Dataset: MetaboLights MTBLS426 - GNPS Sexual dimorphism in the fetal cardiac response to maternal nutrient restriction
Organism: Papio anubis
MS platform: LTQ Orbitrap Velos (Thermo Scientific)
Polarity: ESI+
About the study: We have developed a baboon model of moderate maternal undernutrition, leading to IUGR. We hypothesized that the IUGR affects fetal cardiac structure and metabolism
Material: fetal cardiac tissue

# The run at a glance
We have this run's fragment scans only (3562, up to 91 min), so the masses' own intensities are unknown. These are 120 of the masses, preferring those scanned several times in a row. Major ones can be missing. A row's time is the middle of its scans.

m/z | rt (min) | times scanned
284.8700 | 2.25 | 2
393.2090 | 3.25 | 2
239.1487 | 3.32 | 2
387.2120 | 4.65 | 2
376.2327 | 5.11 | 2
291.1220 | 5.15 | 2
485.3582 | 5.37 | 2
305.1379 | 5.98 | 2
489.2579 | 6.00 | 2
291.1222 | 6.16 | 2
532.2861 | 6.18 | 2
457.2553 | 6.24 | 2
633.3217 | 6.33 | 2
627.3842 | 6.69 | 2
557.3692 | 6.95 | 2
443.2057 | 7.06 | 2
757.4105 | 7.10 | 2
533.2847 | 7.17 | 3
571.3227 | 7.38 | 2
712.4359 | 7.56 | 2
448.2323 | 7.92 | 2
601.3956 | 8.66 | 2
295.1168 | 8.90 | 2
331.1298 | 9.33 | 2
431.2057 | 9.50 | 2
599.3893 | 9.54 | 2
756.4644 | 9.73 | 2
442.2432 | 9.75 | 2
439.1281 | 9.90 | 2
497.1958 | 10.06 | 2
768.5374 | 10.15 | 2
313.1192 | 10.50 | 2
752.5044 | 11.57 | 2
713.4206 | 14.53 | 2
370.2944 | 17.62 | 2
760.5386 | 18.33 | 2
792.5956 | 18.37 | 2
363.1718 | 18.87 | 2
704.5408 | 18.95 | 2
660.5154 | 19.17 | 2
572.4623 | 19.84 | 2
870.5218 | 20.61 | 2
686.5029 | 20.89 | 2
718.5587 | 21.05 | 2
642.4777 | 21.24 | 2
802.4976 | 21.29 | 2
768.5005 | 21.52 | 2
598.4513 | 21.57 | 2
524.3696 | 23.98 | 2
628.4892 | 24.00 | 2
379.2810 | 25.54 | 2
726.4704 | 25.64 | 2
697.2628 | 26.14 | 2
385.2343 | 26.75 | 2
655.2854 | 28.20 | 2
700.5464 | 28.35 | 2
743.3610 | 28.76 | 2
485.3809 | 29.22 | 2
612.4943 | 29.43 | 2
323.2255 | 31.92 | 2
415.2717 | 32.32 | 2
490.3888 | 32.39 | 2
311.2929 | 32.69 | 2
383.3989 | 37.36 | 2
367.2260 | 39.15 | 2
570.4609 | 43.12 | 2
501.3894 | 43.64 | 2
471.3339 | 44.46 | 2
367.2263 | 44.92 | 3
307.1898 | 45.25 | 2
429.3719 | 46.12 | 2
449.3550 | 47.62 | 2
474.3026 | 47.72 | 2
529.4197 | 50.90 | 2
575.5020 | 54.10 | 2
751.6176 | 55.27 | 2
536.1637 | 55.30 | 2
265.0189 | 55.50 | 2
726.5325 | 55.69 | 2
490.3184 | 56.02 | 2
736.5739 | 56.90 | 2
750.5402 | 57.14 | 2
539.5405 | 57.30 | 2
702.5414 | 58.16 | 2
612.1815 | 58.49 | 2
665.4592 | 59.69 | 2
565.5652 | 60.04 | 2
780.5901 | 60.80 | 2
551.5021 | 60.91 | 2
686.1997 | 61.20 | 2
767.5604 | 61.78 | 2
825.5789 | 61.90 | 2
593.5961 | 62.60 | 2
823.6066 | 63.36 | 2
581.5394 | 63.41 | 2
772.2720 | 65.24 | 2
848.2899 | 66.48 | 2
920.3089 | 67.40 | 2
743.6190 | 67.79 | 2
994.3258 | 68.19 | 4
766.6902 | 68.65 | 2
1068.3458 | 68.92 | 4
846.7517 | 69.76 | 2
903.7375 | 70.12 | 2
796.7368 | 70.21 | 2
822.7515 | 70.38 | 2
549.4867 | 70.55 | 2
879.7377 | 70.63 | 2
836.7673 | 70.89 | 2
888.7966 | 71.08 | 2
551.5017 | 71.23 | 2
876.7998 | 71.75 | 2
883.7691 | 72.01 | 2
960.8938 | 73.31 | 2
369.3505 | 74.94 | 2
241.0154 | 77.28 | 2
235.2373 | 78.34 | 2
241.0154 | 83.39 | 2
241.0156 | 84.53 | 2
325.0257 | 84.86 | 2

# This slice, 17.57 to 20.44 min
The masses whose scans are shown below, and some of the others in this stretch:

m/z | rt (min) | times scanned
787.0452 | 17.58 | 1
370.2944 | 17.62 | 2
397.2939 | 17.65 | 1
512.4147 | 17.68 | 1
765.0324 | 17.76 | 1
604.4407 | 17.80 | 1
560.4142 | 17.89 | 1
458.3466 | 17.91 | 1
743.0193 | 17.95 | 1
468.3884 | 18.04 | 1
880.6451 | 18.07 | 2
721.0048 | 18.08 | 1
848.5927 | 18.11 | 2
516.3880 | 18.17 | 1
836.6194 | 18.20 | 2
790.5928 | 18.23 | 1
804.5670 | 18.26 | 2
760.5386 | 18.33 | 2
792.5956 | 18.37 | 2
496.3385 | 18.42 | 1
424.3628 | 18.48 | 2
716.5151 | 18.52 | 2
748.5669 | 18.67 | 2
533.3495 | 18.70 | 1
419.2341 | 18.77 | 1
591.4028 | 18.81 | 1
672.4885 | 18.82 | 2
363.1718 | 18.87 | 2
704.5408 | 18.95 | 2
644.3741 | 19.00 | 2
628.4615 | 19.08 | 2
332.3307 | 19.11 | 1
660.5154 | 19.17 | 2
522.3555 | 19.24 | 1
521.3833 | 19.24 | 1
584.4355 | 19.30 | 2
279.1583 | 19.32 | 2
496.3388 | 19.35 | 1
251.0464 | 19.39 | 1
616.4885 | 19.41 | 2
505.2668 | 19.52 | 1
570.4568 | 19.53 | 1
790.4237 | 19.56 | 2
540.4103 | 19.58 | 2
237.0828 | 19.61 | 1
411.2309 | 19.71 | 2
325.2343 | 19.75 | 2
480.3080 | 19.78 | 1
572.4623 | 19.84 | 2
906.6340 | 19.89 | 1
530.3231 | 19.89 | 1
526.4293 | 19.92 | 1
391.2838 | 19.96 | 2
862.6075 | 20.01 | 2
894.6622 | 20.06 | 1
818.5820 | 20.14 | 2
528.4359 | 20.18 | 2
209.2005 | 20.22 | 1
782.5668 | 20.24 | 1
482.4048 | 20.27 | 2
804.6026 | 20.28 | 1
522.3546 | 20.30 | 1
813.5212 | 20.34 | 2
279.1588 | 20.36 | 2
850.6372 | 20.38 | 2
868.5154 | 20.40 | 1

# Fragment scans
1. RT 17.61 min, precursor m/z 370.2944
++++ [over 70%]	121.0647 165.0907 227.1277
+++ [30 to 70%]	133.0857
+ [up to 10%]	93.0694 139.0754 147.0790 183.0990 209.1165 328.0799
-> Ion C21H40NO4+, likely [M+NH4]+ of C21H36O4; structure open. Likely class: Phenol ethers.
Peaks: 227.1277: C12H19O4+ | 165.0907: C10H13O2+ | 139.0754: C8H11O2+ | 121.0647: C8H9O+ | 93.0694: C7H9+
Ranked candidates for C21H36O4 [M+NH4]+: CCCCCCC(C)(C)c1ccc(OCCOCCOCCO)cc1, p=29% | not listed, p=71%

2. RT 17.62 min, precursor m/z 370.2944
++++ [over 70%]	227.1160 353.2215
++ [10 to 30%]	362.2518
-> Composition C21H40NO4+; not identified further. This scan alone may not settle the call. Some main peaks are unassigned, so the spectrum may be mixed.

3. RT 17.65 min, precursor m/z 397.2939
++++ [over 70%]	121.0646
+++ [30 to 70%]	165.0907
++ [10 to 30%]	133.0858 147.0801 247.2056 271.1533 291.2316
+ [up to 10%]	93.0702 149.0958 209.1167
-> Composition C23H41O5+; not identified further.
Peaks: 291.2316: C19H31O2+ | 271.1533: C14H23O5+ | 247.2056: C17H27O+ | 209.1167: C12H17O3+ | 165.0907: C10H13O2+ | 149.0958: C10H13O+ | 147.0801: C10H11O+ | 121.0646: C8H9O+ | 93.0702: C7H9+

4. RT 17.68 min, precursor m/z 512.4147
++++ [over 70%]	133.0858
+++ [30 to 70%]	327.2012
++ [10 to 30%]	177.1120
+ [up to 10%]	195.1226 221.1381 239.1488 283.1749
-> Ion C26H58NO8+, likely [M+NH4]+ of C26H54O8; structure open. Likely class: Organooxygen compounds.
Peaks: 327.2012: C14H31O8+ | 283.1749: C12H27O7+ | 239.1488: C10H23O6+ | 177.1120: C8H17O4+ | 133.0858: C6H13O3+
Ranked candidates for C26H54O8 [M+NH4]+: Dodecylheptaglycol, CCCCCCCCCCCCOCCOCCOCCOCCOCCOCCOCCO, p=38% | CCCCCCCCCCC(C)OCCOCCOCCOCCOCCOCCOCCO (in silico), p=4% | CCCCCCCC(CCCC)OCCOCCOCCOCCOCCOCCOCCO, p=4% | not listed, p=54%

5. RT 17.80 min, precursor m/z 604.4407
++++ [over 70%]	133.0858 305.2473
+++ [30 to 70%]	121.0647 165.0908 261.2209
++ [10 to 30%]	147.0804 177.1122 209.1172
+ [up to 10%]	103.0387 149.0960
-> Ion C32H62NO9+, likely [M+NH4]+ of C32H58O9; structure open.
Peaks: 305.2473: C20H33O2+ | 261.2209: C18H29O+ | 209.1172: C12H17O3+ | 165.0908: C10H13O2+ | 149.0960: C10H13O+ | 147.0804: C10H11O+ | 121.0647: C8H9O+ | 103.0387: C4H7O3+
Ranked candidates for C32H58O9 [M+NH4]+: CCCCCCCCCCc1ccc(OCCOCCOCCOCCOCCOCCOCCOCCO)cc1 (in silico), p=7% | CCCCCCCC(C)(C)c1ccc(OCCOCCOCCOCCOCCOCCOCCOCCO)cc1 (in silico), p=4% | not listed, p=89%

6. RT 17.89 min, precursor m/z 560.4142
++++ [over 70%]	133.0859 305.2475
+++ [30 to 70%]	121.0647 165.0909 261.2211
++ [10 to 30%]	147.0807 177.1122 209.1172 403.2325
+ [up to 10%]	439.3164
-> Ion C30H58NO8+, likely [M+NH4]+ of C30H54O8; structure open.
Peaks: 403.2325: C20H35O8+ | 305.2475: C20H33O2+ | 261.2211: C18H29O+ | 209.1172: C12H17O3+ | 165.0909: C10H13O2+ | 147.0807: C10H11O+ | 121.0647: C8H9O+
Ranked candidates for C30H54O8 [M+NH4]+: CCCCCCCCCCc1ccc(OCCOCCOCCOCCOCCOCCOCCO)cc1 (in silico), p=12% | not listed, p=88%

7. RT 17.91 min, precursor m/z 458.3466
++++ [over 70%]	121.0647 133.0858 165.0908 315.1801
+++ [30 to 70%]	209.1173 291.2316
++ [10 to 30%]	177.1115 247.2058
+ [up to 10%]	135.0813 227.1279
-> Tentatively CCCCCCC(C)(C)c1ccc(OCCOCCOCCOCCOCCO)cc1 or a related isomer (C25H44O6, [M+NH4]+). Likely class: Benzene and substituted derivatives.
Peaks: 315.1801: C16H27O6+ | 247.2058: C17H27O+ | 227.1279: C12H19O4+ | 209.1173: C12H17O3+ | 165.0908: C10H13O2+ | 121.0647: C8H9O+
Ranked candidates for C25H44O6 [M+NH4]+: CCCCCCC(C)(C)c1ccc(OCCOCCOCCOCCOCCO)cc1, p=26% | CCCCCCCCCc1ccc(OCCOCCOCCOCCOCCO)cc1, p=11% | CCCCCC(C)(CC)c1ccc(OCCOCCOCCOCCOCCO)cc1, p=4% | CCC(C)CCC(CC)c1ccc(OCCOCCOCCOCCOCCO)cc1, p=4% | not listed, p=55%

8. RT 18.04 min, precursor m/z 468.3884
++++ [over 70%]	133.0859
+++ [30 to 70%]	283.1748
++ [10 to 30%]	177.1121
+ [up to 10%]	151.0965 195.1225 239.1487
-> Ion C24H54NO7+, likely [M+NH4]+ of C24H50O7; structure open. Likely class: Organooxygen compounds.
Peaks: 283.1748: C12H27O7+ | 239.1487: C10H23O6+ | 195.1225: C8H19O5+

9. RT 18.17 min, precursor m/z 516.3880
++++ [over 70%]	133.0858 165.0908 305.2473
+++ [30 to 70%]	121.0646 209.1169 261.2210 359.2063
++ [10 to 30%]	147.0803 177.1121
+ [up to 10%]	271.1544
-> Ion C28H54NO7+, likely [M+NH4]+ of C28H50O7; structure open.
Peaks: 359.2063: C18H31O7+ | 271.1544: C14H23O5+ | 261.2210: C18H29O+ | 209.1169: C12H17O3+ | 165.0908: C10H13O2+ | 147.0803: C10H11O+ | 121.0646: C8H9O+

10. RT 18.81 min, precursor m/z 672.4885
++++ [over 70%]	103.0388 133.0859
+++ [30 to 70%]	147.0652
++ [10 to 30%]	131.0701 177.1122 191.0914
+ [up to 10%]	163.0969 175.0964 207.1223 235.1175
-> Ion C33H70NO12+, likely [M+NH4]+ of C33H66O12; structure open. Likely class: Carboxylic acids and derivatives.
Peaks: 235.1175: C10H19O6+ | 207.1223: C9H19O5+ | 191.0914: C8H15O5+ | 177.1122: C8H17O4+ | 175.0964: C8H15O4+ | 163.0969: C7H15O4+ | 147.0652: C6H11O4+ | 133.0859: C6H13O3+ | 131.0701: C6H11O3+ | 103.0388: C4H7O3+
Ranked candidates for C33H66O12 [M+NH4]+: CCCCCCCCCCCCCOCCOCCOCCOCCOCCOCCOCCOCCOCCOCC(=O)O, p=20% | CCCCCCCCCCCCCOC(=O)COCCOCCOCCOCCOCCOCCOCCOCCOCCO (in silico), p=4% | not listed, p=76%

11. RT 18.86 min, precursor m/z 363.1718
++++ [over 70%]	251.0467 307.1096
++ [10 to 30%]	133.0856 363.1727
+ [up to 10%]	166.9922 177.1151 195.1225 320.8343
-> Ion C20H28O4P+, likely [M+H]+ of C20H27O4P; structure open.
Peaks: 363.1727: C20H28O4P+ precursor | 307.1096: C16H20O4P+ (loss of C4H8) | 251.0467: C12H12O4P+
Ranked candidates for C20H27O4P [M+H]+: bis(4-tert-butylphenyl) hydrogen phosphate, CC(C)(C)c1ccc(OP(=O)(O)Oc2ccc(C(C)(C)C)cc2)cc1, p=28% | bis(2-tert-butylphenyl) hydrogen phosphate, CC(C)(C)c1ccccc1OP(=O)(O)Oc1ccccc1C(C)(C)C, p=8% | not listed, p=64%

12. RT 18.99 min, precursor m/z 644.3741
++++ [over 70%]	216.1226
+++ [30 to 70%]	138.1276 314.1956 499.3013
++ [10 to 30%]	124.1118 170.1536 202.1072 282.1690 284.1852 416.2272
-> Fragments with one fitting formula: 138.1276 C9H16N+, 124.1118 C8H14N+. Ranked ion formulas (unconfirmed): C34H55NNaO9+ 0.12. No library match.

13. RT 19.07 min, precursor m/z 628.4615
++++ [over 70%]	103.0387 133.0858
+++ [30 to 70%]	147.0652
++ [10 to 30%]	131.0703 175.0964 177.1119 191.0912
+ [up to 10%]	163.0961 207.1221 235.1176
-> Ion C31H66NO11+, likely [M+NH4]+ of C31H62O11; structure open. Likely class: Carboxylic acids and derivatives.
Peaks: 235.1176: C10H19O6+ | 207.1221: C9H19O5+ | 191.0912: C8H15O5+ | 177.1119: C8H17O4+ | 175.0964: C8H15O4+ | 163.0961: C7H15O4+ | 147.0652: C6H11O4+ | 133.0858: C6H13O3+ | 131.0703: C6H11O3+ | 103.0387: C4H7O3+
Ranked candidates for C31H62O11 [M+NH4]+: CCCCCCCCCCCCCOCCOCCOCCOCCOCCOCCOCCOCCOCC(=O)O, p=11% | not listed, p=89%

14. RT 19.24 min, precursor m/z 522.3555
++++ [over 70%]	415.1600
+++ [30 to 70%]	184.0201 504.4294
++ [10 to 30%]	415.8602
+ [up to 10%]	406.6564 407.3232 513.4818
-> Tentative composition C26H53NO7P+. This ion alone may not settle the call. Some main peaks are unassigned, so the spectrum may be mixed.

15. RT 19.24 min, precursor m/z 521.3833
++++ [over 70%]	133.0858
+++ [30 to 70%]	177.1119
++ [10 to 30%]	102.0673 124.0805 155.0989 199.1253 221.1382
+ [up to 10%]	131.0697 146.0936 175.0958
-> Fragments with one fitting formula: 133.0858 C6H13O3+. Often a marker: 133.0858 (polyethylene glycol unit); isomers are possible. Ranked ion formulas (unconfirmed): C31H53O6+ 0.45. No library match.

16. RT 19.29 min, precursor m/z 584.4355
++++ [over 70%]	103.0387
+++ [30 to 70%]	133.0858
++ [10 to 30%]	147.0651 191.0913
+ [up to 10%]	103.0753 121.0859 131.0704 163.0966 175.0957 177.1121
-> Ion C29H62NO10+, likely [M+NH4]+ of C29H58O10; structure open. Likely class: Carboxylic acids and derivatives.
Peaks: 191.0913: C8H15O5+ | 177.1121: C8H17O4+ | 175.0957: C8H15O4+ | 163.0966: C7H15O4+ | 147.0651: C6H11O4+ | 133.0858: C6H13O3+ | 131.0704: C6H11O3+ | 103.0753: C5H11O2+ | 103.0387: C4H7O3+
Ranked candidates for C29H58O10 [M+NH4]+: CCCCCCCCCCCCCOCCOCCOCCOCCOCCOCCOCCOCC(=O)O, p=12% | not listed, p=88%

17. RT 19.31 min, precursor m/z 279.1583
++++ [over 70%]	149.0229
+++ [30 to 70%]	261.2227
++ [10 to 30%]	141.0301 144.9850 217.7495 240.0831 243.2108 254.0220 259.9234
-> Ion C16H23O4+, likely [M+H]+ of C16H22O4; structure open.

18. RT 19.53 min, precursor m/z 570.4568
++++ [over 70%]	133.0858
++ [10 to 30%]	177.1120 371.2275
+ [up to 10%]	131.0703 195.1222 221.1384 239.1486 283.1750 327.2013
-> Ion C29H64NO9+, likely [M+NH4]+ of C29H60O9; structure open. Likely class: Organooxygen compounds.
Peaks: 371.2275: C16H35O9+ | 327.2013: C14H31O8+ | 177.1120: C8H17O4+ | 133.0858: C6H13O3+
Ranked candidates for C29H60O9 [M+NH4]+: CCCCCCCCCCCC(C)OCCOCCOCCOCCOCCOCCOCCOCCO, p=27% | CCCCCCCCCCCCCOCCOCCOCCOCCOCCOCCOCCOCCO, p=18% | not listed, p=55%

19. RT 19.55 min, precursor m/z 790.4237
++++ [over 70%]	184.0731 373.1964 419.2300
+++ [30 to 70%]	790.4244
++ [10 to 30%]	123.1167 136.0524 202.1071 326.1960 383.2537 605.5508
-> Fragments with one fitting formula: 123.1167 C9H15+. Formula: undetermined. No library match.

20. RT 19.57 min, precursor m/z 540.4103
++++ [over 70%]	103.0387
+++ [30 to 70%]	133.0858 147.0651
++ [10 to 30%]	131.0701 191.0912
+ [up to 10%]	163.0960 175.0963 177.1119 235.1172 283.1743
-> Ion C27H58NO9+, likely [M+NH4]+ of C27H54O9; structure open. Likely class: Carboxylic acids and derivatives.
Peaks: 283.1743: C12H27O7+ | 235.1172: C10H19O6+ | 191.0912: C8H15O5+ | 177.1119: C8H17O4+ | 175.0963: C8H15O4+ | 163.0960: C7H15O4+ | 147.0651: C6H11O4+ | 133.0858: C6H13O3+ | 131.0701: C6H11O3+ | 103.0387: C4H7O3+

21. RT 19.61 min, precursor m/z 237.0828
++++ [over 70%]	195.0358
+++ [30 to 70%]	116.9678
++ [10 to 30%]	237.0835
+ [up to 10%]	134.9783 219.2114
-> Likely inorganic or metal-containing ion.

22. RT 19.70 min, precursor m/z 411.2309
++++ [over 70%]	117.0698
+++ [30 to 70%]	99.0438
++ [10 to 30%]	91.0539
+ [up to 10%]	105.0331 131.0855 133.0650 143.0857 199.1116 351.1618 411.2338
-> Ranked ion formulas (unconfirmed): C29H31O2+ 0.69; C21H35N2O4S+ 0.30. Under C29H31O2+: fragments: 143.0857 C11H11+, 131.0855 C10H11+, 117.0698 C9H9+, 99.0438 C5H7O2+, 91.0539 C7H7+. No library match.

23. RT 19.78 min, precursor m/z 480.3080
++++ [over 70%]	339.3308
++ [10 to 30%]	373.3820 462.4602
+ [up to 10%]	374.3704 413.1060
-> Tentative composition C23H47NO7P+. This scan alone may not settle the call. Some main peaks are unassigned, so the spectrum may be mixed.

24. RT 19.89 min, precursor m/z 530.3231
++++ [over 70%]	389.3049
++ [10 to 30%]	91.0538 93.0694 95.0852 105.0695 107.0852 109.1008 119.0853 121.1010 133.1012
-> Lipid: LPE 22:4 (C27H48NO7P, [M+H]+). The chain is known only by its carbons and double bonds.
Peaks: 389.3049: C25H41O3+ | 133.1012: C10H13+ | 121.1010: C9H13+ | 119.0853: C9H11+ | 109.1008: C8H13+ | 107.0852: C8H11+ | 105.0695: C8H9+ | 95.0852: C7H11+ | 93.0694: C7H9+ | 91.0538: C7H7+

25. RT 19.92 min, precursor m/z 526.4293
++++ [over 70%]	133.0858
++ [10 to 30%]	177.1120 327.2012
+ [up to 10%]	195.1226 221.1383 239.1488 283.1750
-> Ion C27H60NO8+, likely [M+NH4]+ of C27H56O8; structure open.
Peaks: 327.2012: C14H31O8+ | 283.1750: C12H27O7+ | 239.1488: C10H23O6+
Ranked candidates for C27H56O8 [M+NH4]+: CCCCCCCCCCCCCOCCOCCOCCOCCOCCOCCOCCO, p=17% | CCCCCCCCCCCC(C)OCCOCCOCCOCCOCCOCCOCCO (in silico), p=9% | not listed, p=74%

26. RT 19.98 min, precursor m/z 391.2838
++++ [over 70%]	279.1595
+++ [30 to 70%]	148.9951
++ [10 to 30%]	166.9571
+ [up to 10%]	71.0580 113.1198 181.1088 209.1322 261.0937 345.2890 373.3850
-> Tentative composition C24H39O4+.
Peaks: 279.1595: C16H23O4+ | 209.1322: C16H17+
Ranked candidates for C24H38O4 [M+H]+: Bis(2-ethylhexyl) terephthalate, CCCCC(CC)COC(=O)c1ccc(C(=O)OCC(CC)CCCC)cc1, p=10% | bis(2-ethylhexyl) benzene-1,3-dicarboxylate, CCCCC(CC)COC(=O)c1cccc(C(=O)OCC(CC)CCCC)c1, p=4% | not listed, p=86%

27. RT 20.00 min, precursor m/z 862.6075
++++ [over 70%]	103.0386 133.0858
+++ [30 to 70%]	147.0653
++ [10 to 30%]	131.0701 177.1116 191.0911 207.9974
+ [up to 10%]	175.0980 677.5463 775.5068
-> Fragments with one fitting formula: 133.0858 C6H13O3+, 131.0701 C6H11O3+, 103.0386 C4H7O3+. Often a marker: 133.0858 (polyethylene glycol unit); isomers are possible. Formula: undetermined. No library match.

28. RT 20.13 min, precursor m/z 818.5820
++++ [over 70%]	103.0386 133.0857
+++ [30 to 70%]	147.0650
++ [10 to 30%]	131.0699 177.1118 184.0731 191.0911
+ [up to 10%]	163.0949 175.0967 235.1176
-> Fragments with one fitting formula: 133.0857 C6H13O3+, 103.0386 C4H7O3+. Often a marker: 133.0857 (polyethylene glycol unit); isomers are possible. Formula: undetermined. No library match.

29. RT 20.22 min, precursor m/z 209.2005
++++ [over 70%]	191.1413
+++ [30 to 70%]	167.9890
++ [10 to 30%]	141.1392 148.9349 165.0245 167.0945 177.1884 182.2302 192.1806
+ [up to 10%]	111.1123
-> Precursor loses C5H8 to 141.1392. Fragments with one fitting formula: 141.1392 C8H17N2+. Formula: undetermined. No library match.

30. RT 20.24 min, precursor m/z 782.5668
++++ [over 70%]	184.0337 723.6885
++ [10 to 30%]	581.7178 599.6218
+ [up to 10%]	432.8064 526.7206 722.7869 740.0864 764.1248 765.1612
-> Tentative composition C44H81NO8P+. Some main peaks are unassigned, so the spectrum may be mixed.

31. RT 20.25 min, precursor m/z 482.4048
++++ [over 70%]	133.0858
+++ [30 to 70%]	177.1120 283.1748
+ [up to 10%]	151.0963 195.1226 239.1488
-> Ion C25H56NO7+, likely [M+NH4]+ of C25H52O7; structure open.
Peaks: 283.1748: C12H27O7+ | 239.1488: C10H23O6+ | 195.1226: C8H19O5+
Ranked candidates for C25H52O7 [M+NH4]+: CCCCCCCCCCCCCOCCOCCOCCOCCOCCOCCO, p=24% | CCCCCCCCCCCC(C)OCCOCCOCCOCCOCCOCCO (in silico), p=8% | not listed, p=68%

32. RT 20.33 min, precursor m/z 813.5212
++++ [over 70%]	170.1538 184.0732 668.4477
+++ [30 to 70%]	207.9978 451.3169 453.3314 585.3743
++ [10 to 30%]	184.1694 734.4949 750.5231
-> Fragments with one fitting formula: 170.1538 C10H20NO+. Formula: undetermined. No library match.

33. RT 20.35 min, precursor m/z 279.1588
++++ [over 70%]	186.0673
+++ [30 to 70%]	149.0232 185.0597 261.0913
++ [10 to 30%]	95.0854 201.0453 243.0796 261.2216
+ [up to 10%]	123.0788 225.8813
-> Tentative composition C16H23O4+.

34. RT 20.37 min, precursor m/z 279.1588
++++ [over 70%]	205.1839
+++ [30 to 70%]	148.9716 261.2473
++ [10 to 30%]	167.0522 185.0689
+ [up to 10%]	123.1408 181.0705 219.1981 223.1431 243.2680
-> Composition C16H23O4+; not identified further. This scan alone may not settle the call. Some main peaks are unassigned, so the spectrum may be mixed.

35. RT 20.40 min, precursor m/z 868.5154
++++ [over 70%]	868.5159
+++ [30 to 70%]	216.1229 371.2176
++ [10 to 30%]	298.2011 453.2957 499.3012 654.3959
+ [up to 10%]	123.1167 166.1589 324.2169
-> Fragments with one fitting formula: 166.1589 C11H20N+, 123.1167 C9H15+. Formula: undetermined. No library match.

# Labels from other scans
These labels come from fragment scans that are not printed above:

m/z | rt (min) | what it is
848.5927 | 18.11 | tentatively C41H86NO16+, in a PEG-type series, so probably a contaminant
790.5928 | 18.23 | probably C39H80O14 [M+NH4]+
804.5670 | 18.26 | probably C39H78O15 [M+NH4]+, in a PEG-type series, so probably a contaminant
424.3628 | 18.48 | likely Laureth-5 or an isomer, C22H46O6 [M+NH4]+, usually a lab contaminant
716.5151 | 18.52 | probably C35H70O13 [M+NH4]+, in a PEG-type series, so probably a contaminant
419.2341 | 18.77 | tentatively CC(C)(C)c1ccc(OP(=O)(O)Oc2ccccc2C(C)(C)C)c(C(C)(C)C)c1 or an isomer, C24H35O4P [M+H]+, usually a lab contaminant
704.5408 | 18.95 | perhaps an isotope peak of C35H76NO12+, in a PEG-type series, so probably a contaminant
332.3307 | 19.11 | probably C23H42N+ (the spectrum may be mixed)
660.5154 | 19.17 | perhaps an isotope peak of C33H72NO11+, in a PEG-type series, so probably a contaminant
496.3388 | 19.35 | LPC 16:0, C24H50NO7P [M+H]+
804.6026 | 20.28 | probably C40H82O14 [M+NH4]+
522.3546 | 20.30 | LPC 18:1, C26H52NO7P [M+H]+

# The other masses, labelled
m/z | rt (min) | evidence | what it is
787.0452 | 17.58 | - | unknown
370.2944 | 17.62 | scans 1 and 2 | probably C21H36O4 [M+NH4]+, in a PEG-type series, so probably a contaminant
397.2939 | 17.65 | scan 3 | C23H41O5+
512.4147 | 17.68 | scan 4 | probably C26H54O8 [M+NH4]+
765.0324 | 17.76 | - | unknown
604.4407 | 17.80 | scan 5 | probably C32H58O9 [M+NH4]+
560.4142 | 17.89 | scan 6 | probably C30H54O8 [M+NH4]+
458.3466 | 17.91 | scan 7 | tentatively CCCCCCC(C)(C)c1ccc(OCCOCCOCCOCCOCCO)cc1 or an isomer, C25H44O6 [M+NH4]+, usually a lab contaminant
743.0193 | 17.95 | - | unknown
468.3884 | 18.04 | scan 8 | probably C24H50O7 [M+NH4]+
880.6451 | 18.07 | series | probably a PEG-type polymer or detergent, in a series with steps of C2H4O
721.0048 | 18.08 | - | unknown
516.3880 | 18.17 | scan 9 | probably C28H50O7 [M+NH4]+
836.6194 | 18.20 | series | probably a PEG-type polymer or detergent, in a series with steps of C2H4O
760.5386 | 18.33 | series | probably a PEG-type polymer or detergent, in a series with steps of C2H4O
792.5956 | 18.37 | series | probably a PEG-type polymer or detergent, in a series with steps of C2H4O
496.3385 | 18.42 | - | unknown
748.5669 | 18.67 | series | probably a PEG-type polymer or detergent, in a series with steps of C2H4O
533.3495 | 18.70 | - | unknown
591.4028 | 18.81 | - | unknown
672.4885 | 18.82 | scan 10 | probably C33H66O12 [M+NH4]+, in a PEG-type series, so probably a contaminant
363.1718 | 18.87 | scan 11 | probably C20H27O4P [M+H]+
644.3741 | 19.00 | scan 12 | unknown
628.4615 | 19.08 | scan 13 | probably C31H62O11 [M+NH4]+, in a PEG-type series, so probably a contaminant
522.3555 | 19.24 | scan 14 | tentatively C26H53NO7P+ (the spectrum may be mixed)
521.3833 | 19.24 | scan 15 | unknown
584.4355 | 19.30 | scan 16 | probably C29H58O10 [M+NH4]+, in a PEG-type series, so probably a contaminant
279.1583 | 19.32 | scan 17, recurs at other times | probably C16H22O4 [M+H]+ (perhaps background, or a peak's tail)
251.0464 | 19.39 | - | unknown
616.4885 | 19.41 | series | probably a PEG-type polymer or detergent, in a series with steps of C2H4O
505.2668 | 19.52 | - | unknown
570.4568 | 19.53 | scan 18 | probably C29H60O9 [M+NH4]+
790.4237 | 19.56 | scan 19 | unknown
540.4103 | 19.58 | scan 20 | probably C27H54O9 [M+NH4]+, in a PEG-type series, so probably a contaminant
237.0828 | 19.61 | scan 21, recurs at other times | probably an inorganic or metal-containing ion (perhaps background, or a peak's tail)
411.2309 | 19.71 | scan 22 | unknown
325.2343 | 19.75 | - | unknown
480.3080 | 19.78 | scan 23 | tentatively C23H47NO7P+ (the spectrum may be mixed)
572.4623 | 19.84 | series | probably a PEG-type polymer or detergent, in a series with steps of C2H4O
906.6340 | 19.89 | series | probably a PEG-type polymer or detergent, in a series with steps of C2H4O
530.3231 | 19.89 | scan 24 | LPE 22:4, C27H48NO7P [M+H]+
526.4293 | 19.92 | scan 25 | probably C27H56O8 [M+NH4]+
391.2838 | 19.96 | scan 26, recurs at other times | tentatively C24H39O4+ (perhaps background, or a peak's tail)
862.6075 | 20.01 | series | probably a PEG-type polymer or detergent, in a series with steps of C2H4O
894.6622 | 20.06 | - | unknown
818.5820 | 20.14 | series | probably a PEG-type polymer or detergent, in a series with steps of C2H4O
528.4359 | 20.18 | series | probably a PEG-type polymer or detergent, in a series with steps of C2H4O
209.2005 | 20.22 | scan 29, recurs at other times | unknown (perhaps background, or a peak's tail)
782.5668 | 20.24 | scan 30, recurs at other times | tentatively C44H81NO8P+ (the spectrum may be mixed) (perhaps background, or a peak's tail)
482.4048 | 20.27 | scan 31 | probably C25H52O7 [M+NH4]+
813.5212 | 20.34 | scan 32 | unknown
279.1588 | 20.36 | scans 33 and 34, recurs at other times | tentatively C16H23O4+ (perhaps background, or a peak's tail)
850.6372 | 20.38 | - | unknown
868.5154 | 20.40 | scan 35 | unknown